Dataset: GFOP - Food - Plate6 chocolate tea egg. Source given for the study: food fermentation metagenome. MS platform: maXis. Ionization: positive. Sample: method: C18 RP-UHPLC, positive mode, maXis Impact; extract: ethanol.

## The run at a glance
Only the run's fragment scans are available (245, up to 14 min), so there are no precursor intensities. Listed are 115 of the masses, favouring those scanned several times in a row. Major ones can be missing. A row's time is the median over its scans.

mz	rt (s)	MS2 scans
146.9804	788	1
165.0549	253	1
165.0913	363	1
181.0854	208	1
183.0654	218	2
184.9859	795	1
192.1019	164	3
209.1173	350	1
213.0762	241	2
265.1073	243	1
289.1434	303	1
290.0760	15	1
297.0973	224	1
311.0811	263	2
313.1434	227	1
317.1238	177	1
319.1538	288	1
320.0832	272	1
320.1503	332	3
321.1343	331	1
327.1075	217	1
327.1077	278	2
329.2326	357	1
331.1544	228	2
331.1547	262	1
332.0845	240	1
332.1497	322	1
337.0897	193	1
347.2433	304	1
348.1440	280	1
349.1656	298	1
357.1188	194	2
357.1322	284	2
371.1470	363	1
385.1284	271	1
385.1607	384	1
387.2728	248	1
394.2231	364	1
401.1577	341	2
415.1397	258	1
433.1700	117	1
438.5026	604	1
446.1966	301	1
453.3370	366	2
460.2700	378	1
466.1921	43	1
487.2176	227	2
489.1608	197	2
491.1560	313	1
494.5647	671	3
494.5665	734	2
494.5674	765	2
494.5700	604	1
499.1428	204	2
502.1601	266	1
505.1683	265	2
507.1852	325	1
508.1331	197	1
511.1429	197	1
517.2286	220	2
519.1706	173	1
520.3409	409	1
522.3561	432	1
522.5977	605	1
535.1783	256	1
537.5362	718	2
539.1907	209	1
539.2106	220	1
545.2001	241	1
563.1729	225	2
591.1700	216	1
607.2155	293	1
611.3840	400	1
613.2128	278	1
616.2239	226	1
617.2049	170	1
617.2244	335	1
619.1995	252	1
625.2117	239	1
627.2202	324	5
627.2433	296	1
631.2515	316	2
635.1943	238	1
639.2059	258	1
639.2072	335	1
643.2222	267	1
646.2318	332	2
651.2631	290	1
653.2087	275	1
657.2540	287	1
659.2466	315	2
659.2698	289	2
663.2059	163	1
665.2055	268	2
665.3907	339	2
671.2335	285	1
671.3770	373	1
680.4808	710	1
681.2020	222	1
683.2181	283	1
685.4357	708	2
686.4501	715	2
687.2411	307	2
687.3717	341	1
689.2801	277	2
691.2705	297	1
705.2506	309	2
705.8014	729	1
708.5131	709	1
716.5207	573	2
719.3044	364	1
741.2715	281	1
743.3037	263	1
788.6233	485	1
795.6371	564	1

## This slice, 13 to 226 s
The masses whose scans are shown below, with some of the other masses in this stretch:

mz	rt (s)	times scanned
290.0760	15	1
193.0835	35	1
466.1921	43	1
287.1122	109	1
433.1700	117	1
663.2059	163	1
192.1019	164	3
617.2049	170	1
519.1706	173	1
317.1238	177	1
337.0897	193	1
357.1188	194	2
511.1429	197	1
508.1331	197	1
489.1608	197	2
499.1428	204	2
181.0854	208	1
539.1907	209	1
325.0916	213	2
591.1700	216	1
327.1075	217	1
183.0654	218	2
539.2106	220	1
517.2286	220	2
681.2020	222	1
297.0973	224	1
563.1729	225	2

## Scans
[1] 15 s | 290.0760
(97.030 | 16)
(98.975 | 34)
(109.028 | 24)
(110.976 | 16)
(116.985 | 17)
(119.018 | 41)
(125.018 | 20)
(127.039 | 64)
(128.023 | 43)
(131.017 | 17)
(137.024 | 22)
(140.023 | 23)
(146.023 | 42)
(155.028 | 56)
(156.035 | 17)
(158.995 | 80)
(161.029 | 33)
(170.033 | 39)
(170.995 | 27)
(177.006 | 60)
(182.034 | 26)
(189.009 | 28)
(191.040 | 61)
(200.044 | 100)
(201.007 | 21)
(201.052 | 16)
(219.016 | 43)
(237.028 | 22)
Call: Mass differences fit C6H10O5 to 128.023. Fragments with one fitting formula: 127.039 C6H7O3+.

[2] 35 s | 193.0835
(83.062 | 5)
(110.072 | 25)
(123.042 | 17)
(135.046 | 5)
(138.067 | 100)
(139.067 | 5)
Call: Formula candidates: C7H9N6O+, score 0.52. The first would be C7H8N6O as [M+H]+. Assuming C7H9N6O+: peaks explained: 138.067 C6H8N3O+, 110.072 C5H8N3+.

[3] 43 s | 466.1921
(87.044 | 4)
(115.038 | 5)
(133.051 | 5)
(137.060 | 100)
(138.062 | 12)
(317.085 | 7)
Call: Likely formula C19H28O12 ([M+NH4]+, ion C19H32NO12+). Confidence 0.97. Likely class: Organooxygen compounds.
Annotated peaks: m/z 87.044 C4H7O2+; m/z 115.038 C5H7O3+; m/z 137.060 C8H9O2+

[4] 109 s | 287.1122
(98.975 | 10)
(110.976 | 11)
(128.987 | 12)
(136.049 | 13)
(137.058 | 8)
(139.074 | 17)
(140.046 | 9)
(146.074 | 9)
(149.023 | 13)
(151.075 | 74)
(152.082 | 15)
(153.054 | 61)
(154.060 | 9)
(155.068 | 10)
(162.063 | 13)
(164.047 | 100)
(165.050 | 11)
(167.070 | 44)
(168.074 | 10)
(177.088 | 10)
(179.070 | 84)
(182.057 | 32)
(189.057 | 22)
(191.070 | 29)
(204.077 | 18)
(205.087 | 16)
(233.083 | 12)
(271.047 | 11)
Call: Ion formula probably C13H19O7+. Confidence 0.59.
Annotated peaks: m/z 149.023 C8H5O3+; m/z 151.075 C9H11O2+; m/z 153.054 C8H9O3+; m/z 164.047 C9H8O3+•; m/z 167.070 C9H11O3+; m/z 179.070 C10H11O3+; m/z 182.057 C9H10O4+•; m/z 191.070 C11H11O3+; m/z 205.087 C12H13O3+

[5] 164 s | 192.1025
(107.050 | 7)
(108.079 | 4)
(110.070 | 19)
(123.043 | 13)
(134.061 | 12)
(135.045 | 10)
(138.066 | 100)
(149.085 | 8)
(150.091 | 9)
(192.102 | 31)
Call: The ion is C11H14NO2+. This scan alone may not settle the call. Some main peaks are unassigned, so the spectrum may be mixed.

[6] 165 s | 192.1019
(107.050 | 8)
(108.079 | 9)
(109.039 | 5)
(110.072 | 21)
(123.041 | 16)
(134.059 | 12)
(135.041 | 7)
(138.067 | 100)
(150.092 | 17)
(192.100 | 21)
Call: The ion is C11H14NO2+. This scan alone may not settle the call. Confidence 0.97.
Annotated peaks: m/z 134.059 C8H8NO+ (loss of C3H6O); m/z 138.067 C8H10O2+•; m/z 150.092 C9H12NO+ (loss of C2H2O); m/z 192.100 C11H14NO2+ (precursor)

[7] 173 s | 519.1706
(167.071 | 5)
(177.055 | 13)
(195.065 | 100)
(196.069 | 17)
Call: Mass differences fit C12H20O10 to 195.065. Fragments with one fitting formula: 167.071 C9H11O3+. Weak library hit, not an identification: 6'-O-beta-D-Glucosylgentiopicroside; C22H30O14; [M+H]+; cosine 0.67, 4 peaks.

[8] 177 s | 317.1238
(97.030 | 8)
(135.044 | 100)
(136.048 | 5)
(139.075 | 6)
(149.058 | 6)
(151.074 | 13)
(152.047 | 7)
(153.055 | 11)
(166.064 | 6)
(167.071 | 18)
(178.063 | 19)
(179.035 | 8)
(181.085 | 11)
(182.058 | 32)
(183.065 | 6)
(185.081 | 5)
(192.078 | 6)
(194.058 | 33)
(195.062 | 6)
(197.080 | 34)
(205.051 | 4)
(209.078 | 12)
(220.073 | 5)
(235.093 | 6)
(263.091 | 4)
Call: Likely formula C14H20O8 ([M+H]+, ion C14H21O8+). Confidence 0.93.
Annotated peaks: m/z 135.044 C8H7O2+; m/z 139.075 C8H11O2+; m/z 153.055 C8H9O3+; m/z 167.071 C9H11O3+; m/z 178.063 C10H10O3+•; m/z 181.085 C10H13O3+; m/z 182.058 C9H10O4+•; m/z 183.065 C9H11O4+; m/z 185.081 C9H13O4+; m/z 194.058 C10H10O4+•; m/z 197.080 C10H13O4+; m/z 263.091 C14H15O5+ (loss of 3 H2O)

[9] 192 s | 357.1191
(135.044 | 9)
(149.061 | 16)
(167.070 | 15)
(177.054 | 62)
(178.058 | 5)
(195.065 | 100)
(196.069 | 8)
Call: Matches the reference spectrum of Gentiopicroside. Formula C16H20O9, ion [M+H]+, structure C=CC1C2=CCOC(=O)C2=COC1OC1OC(CO)C(O)C(O)C1O. Regioisomers cannot be ruled out by MS2.
Annotated peaks: m/z 177.054 C10H9O3+; m/z 195.065 C10H11O4+

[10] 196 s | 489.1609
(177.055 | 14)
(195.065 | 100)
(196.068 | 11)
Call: Likely formula C21H28O13 ([M+H]+, ion C21H29O13+). Confidence 0.95.
Annotated peaks: m/z 177.055 C10H9O3+; m/z 195.065 C10H11O4+
Structure candidates for C21H28O13 [M+H]+, most likely first: C=CC1C2=CCOC(=O)C2=COC1OC1OC(COC2OCC(O)C(O)C2O)C(O)C(O)C1O (in silico) (0.14); C=CC1C2=CCOC(=O)C2=COC1OC1OC(COC2OCC(O)(CO)C2O)C(O)C(O)C1O (in silico) (0.03); none of these (0.83)

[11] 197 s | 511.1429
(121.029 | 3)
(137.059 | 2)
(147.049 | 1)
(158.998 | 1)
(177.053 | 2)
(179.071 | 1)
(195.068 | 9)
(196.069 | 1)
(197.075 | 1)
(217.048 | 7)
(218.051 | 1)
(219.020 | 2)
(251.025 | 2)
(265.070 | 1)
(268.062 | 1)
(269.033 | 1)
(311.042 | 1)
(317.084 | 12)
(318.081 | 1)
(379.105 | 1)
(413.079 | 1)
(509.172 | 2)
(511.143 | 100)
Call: Elutes with scan 10, and the two masses fit one molecule, C21H28O13, as [M+H]+ there and [M+Na]+ here. That would make the ion C21H28NaO13+.
Annotated peaks: m/z 121.029 C7H5O2+; m/z 137.059 C8H9O2+; m/z 177.053 C8H10NaO3+; m/z 179.071 C10H11O3+; m/z 217.048 C10H10NaO4+; m/z 265.070 C13H13O6+; m/z 317.084 C11H18NaO9+; m/z 511.143 C21H28NaO13+ (precursor)

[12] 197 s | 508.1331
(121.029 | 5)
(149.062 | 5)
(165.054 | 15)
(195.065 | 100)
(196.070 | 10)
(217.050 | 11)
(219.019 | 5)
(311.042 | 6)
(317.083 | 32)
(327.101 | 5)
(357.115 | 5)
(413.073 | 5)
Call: Formula candidates: C23H23N3NaO9+, score 0.42.

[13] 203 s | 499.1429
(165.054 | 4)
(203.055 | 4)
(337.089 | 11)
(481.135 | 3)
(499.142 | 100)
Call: Ion formula probably C20H28NaO13+. Confidence 0.89.
Annotated peaks: m/z 165.054 C9H9O3+; m/z 203.055 C8H11O6+; m/z 337.089 C14H18NaO8+; m/z 499.142 C20H28NaO13+ (precursor)
Structure candidates for C20H28O13 [M+Na]+, most likely first: Amygdalinic acid, O=C(O)C(OC1OC(COC2OC(CO)C(O)C(O)C2O)C(O)C(O)C1O)c1ccccc1 (0.26); COc1ccc(C(=O)OC2C(O)C(CO)OC2(CO)OC2OC(CO)C(O)C(O)C2O)cc1 (0.09); none of these (0.65)

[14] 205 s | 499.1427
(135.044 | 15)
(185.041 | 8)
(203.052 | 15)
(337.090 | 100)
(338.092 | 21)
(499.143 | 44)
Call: Likely formula C20H28O13 ([M+Na]+, ion C20H28NaO13+). Confidence 0.99.
Annotated peaks: m/z 135.044 C8H7O2+; m/z 185.041 C6H10NaO5+; m/z 203.052 C6H12NaO6+; m/z 337.090 C14H18NaO8+; m/z 499.143 C20H28NaO13+ (precursor)
Structure candidates for C20H28O13 [M+Na]+, most likely first: COc1ccc(C(=O)OCC2OC(OC3(CO)OC(CO)C(O)C3O)C(O)C(O)C2O)cc1 (in silico) (0.16); COc1ccc(C(=O)OC2C(O)C(CO)OC2(CO)OC2OC(CO)C(O)C(O)C2O)cc1 (0.04); none of these (0.80)

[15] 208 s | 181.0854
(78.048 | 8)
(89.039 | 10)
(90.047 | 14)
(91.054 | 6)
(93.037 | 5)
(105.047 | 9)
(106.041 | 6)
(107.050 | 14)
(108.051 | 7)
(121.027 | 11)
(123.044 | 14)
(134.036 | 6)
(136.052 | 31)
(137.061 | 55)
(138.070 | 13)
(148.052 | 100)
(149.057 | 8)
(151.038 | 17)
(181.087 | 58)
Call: The ion is C10H13O3+. Confidence 1.00.
Annotated peaks: m/z 89.039 C7H5+ (loss of C3H8O3); m/z 90.047 C7H6+•; m/z 91.054 C7H7+ (loss of C3H6O3); m/z 107.050 C7H7O+ (loss of C3H6O2); m/z 123.044 C7H7O2+ (loss of C3H6O); m/z 136.052 C8H8O2+•; m/z 137.061 C8H9O2+ (loss of C2H4O); m/z 148.052 C9H8O2+•; m/z 181.087 C10H13O3+ (precursor)
Structure candidates for C10H14O4 [M+H-H2O]+, most likely first: 3,4,5-Trimethoxybenzyl alcohol, COc1cc(CO)cc(OC)c1OC (0.16); none of these (0.84)

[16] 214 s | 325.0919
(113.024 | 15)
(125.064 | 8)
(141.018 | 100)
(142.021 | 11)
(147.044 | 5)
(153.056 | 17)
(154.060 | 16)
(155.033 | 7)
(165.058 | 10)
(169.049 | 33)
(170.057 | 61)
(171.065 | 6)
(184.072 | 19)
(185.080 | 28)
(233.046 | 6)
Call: Ion formula probably C15H17O8+. Confidence 0.79.
Annotated peaks: m/z 141.018 C6H5O4+; m/z 147.044 C9H7O2+; m/z 169.049 C8H9O4+; m/z 170.057 C8H10O4+•; m/z 171.065 C8H11O4+; m/z 185.080 C9H13O4+

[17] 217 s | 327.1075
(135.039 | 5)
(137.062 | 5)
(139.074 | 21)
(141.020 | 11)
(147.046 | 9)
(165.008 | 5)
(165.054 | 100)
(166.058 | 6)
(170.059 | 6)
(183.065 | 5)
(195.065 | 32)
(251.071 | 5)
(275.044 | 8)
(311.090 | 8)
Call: Mass differences fit C5H8O4 to 195.065, C6H10O5 to 165.054.

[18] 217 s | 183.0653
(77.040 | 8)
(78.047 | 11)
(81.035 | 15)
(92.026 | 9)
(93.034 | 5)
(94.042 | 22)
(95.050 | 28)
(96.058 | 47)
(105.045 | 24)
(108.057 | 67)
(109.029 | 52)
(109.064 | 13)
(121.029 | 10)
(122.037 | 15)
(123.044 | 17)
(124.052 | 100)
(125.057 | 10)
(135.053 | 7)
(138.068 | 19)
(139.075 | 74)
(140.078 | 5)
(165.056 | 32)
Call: The ion is C9H11O4+. Confidence 1.00. Likely class: Benzene and substituted derivatives.
Annotated peaks: m/z 78.047 C6H6+•; m/z 93.034 C6H5O+ (loss of C3H6O3); m/z 94.042 C6H6O+•; m/z 95.050 C6H7O+ (loss of C3H4O3); m/z 108.057 C7H8O+•; m/z 109.029 C6H5O2+ (loss of C3H6O2); m/z 109.064 C7H9O+ (loss of C2H2O3); m/z 121.029 C7H5O2+ (loss of C2H6O2); m/z 122.037 C7H6O2+•; m/z 123.044 C7H7O2+ (loss of C2H4O2); m/z 124.052 C7H8O2+•; m/z 138.068 C8H10O2+•; m/z 139.075 C8H11O2+ (loss of CO2)

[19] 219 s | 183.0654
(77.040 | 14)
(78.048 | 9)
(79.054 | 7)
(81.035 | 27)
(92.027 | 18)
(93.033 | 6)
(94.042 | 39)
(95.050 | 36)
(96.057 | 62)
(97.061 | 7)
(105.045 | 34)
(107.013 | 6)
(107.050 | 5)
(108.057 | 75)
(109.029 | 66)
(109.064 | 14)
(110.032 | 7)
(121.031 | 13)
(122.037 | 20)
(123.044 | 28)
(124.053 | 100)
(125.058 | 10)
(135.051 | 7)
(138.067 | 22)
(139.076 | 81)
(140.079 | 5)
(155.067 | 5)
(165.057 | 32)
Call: Tentatively Veratric acid, COc1ccc(C(=O)O)cc1OC or a related isomer (C9H10O4, [M+H]+). Confidence 0.67. Likely class: Benzene and substituted derivatives.
Annotated peaks: m/z 79.054 C6H7+; m/z 94.042 C6H6O+•; m/z 95.050 C6H7O+ (loss of C3H4O3); m/z 108.057 C7H8O+•; m/z 109.029 C6H5O2+ (loss of C3H6O2); m/z 109.064 C7H9O+ (loss of C2H2O3); m/z 122.037 C7H6O2+•; m/z 123.044 C7H7O2+ (loss of C2H4O2); m/z 124.053 C7H8O2+•; m/z 138.067 C8H10O2+•; m/z 139.076 C8H11O2+ (loss of CO2)
Structure candidates for C9H10O4 [M+H]+, most likely first: Veratric acid, COc1ccc(C(=O)O)cc1OC (0.31); none of these (0.69)

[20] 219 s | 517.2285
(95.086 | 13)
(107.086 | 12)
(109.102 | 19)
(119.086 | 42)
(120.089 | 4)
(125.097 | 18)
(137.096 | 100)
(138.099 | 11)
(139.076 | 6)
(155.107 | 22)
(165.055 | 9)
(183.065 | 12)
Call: The ion is C24H37O12+. Confidence 0.98.
Annotated peaks: m/z 95.086 C7H11+; m/z 107.086 C8H11+; m/z 109.102 C8H13+; m/z 119.086 C9H11+; m/z 125.097 C8H13O+; m/z 137.096 C9H13O+; m/z 139.076 C8H11O2+; m/z 155.107 C9H15O2+; m/z 165.055 C9H9O3+; m/z 183.065 C9H11O4+

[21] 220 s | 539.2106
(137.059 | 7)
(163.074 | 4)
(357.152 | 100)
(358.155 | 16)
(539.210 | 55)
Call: Likely formula C24H36O12 ([M+Na]+, ion C24H36NaO12+). Confidence 0.71.
Annotated peaks: m/z 137.059 C8H9O2+; m/z 357.152 C15H26NaO8+; m/z 539.210 C24H36NaO12+ (precursor)

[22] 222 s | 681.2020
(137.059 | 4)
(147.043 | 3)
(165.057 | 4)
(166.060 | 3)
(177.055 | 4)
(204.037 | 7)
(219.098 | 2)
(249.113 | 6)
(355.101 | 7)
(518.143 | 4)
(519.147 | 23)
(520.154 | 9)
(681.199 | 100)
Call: Ion formula probably C29H38NaO17+. Confidence 0.61.
Annotated peaks: m/z 137.059 C8H9O2+; m/z 147.043 C7H8NaO2+; m/z 177.055 C10H9O3+; m/z 249.113 C14H17O4+; m/z 355.101 C14H20NaO9+; m/z 519.147 C23H28NaO12+; m/z 520.154 C23H29NaO12+•; m/z 681.199 C29H38NaO17+ (precursor)
Structure candidates for C29H38O17 [M+Na]+, most likely first: CC=C1C(OC2OC(CO)C(O)C(O)C2O)OC=C(C(=O)OC)C1CC(=O)OCC1OC(Oc2ccc(O)cc2)C(O)C(O)C1O (0.13); none of these (0.87)

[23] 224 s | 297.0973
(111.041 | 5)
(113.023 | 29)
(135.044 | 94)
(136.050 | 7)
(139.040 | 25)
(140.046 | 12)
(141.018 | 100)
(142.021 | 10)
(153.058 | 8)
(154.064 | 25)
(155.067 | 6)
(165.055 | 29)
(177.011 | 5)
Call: Ion formula probably C14H17O7+. Confidence 0.59.
Annotated peaks: m/z 113.023 C5H5O3+; m/z 135.044 C8H7O2+; m/z 139.040 C7H7O3+; m/z 141.018 C6H5O4+; m/z 165.055 C9H9O3+

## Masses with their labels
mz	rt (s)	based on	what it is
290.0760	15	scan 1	unknown
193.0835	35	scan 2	unknown
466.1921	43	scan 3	probably C19H28O12 [M+NH4]+
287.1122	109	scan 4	tentatively C13H19O7+
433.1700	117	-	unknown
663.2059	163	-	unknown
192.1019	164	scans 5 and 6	probably C11H14NO2+ (the spectrum may be mixed)
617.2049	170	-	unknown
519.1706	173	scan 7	unknown
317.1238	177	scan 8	probably C14H20O8 [M+H]+
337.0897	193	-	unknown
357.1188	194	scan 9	putatively Gentiopicroside or an isomer, C16H20O9 [M+H]+
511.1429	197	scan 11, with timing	probably [M+Na]+ of the molecule that gives 489.1608 (C21H28O13)
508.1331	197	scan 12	unknown
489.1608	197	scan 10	probably C21H28O13 [M+H]+
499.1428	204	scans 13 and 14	probably C20H28O13 [M+Na]+
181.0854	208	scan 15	C10H13O3+
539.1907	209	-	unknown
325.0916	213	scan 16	tentatively C15H17O8+
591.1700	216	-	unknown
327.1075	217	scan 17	unknown
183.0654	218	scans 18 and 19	tentatively Veratric acid or an isomer, C9H10O4 [M+H]+
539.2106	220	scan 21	probably C24H36O12 [M+Na]+
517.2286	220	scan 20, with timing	probably [M+H]+ of the molecule that gives 539.2106 (C24H36O12)
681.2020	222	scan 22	tentatively C29H38NaO17+
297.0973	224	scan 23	tentatively C14H17O7+
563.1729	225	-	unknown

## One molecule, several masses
- At 197 s, 2 masses probably come from one molecule, C21H28O13: 489.1608 [M+H]+ and 511.1429 [M+Na]+.
- At 220 s, 2 masses probably come from one molecule, C24H36O12: 539.2106 [M+Na]+ and 517.2286 [M+H]+.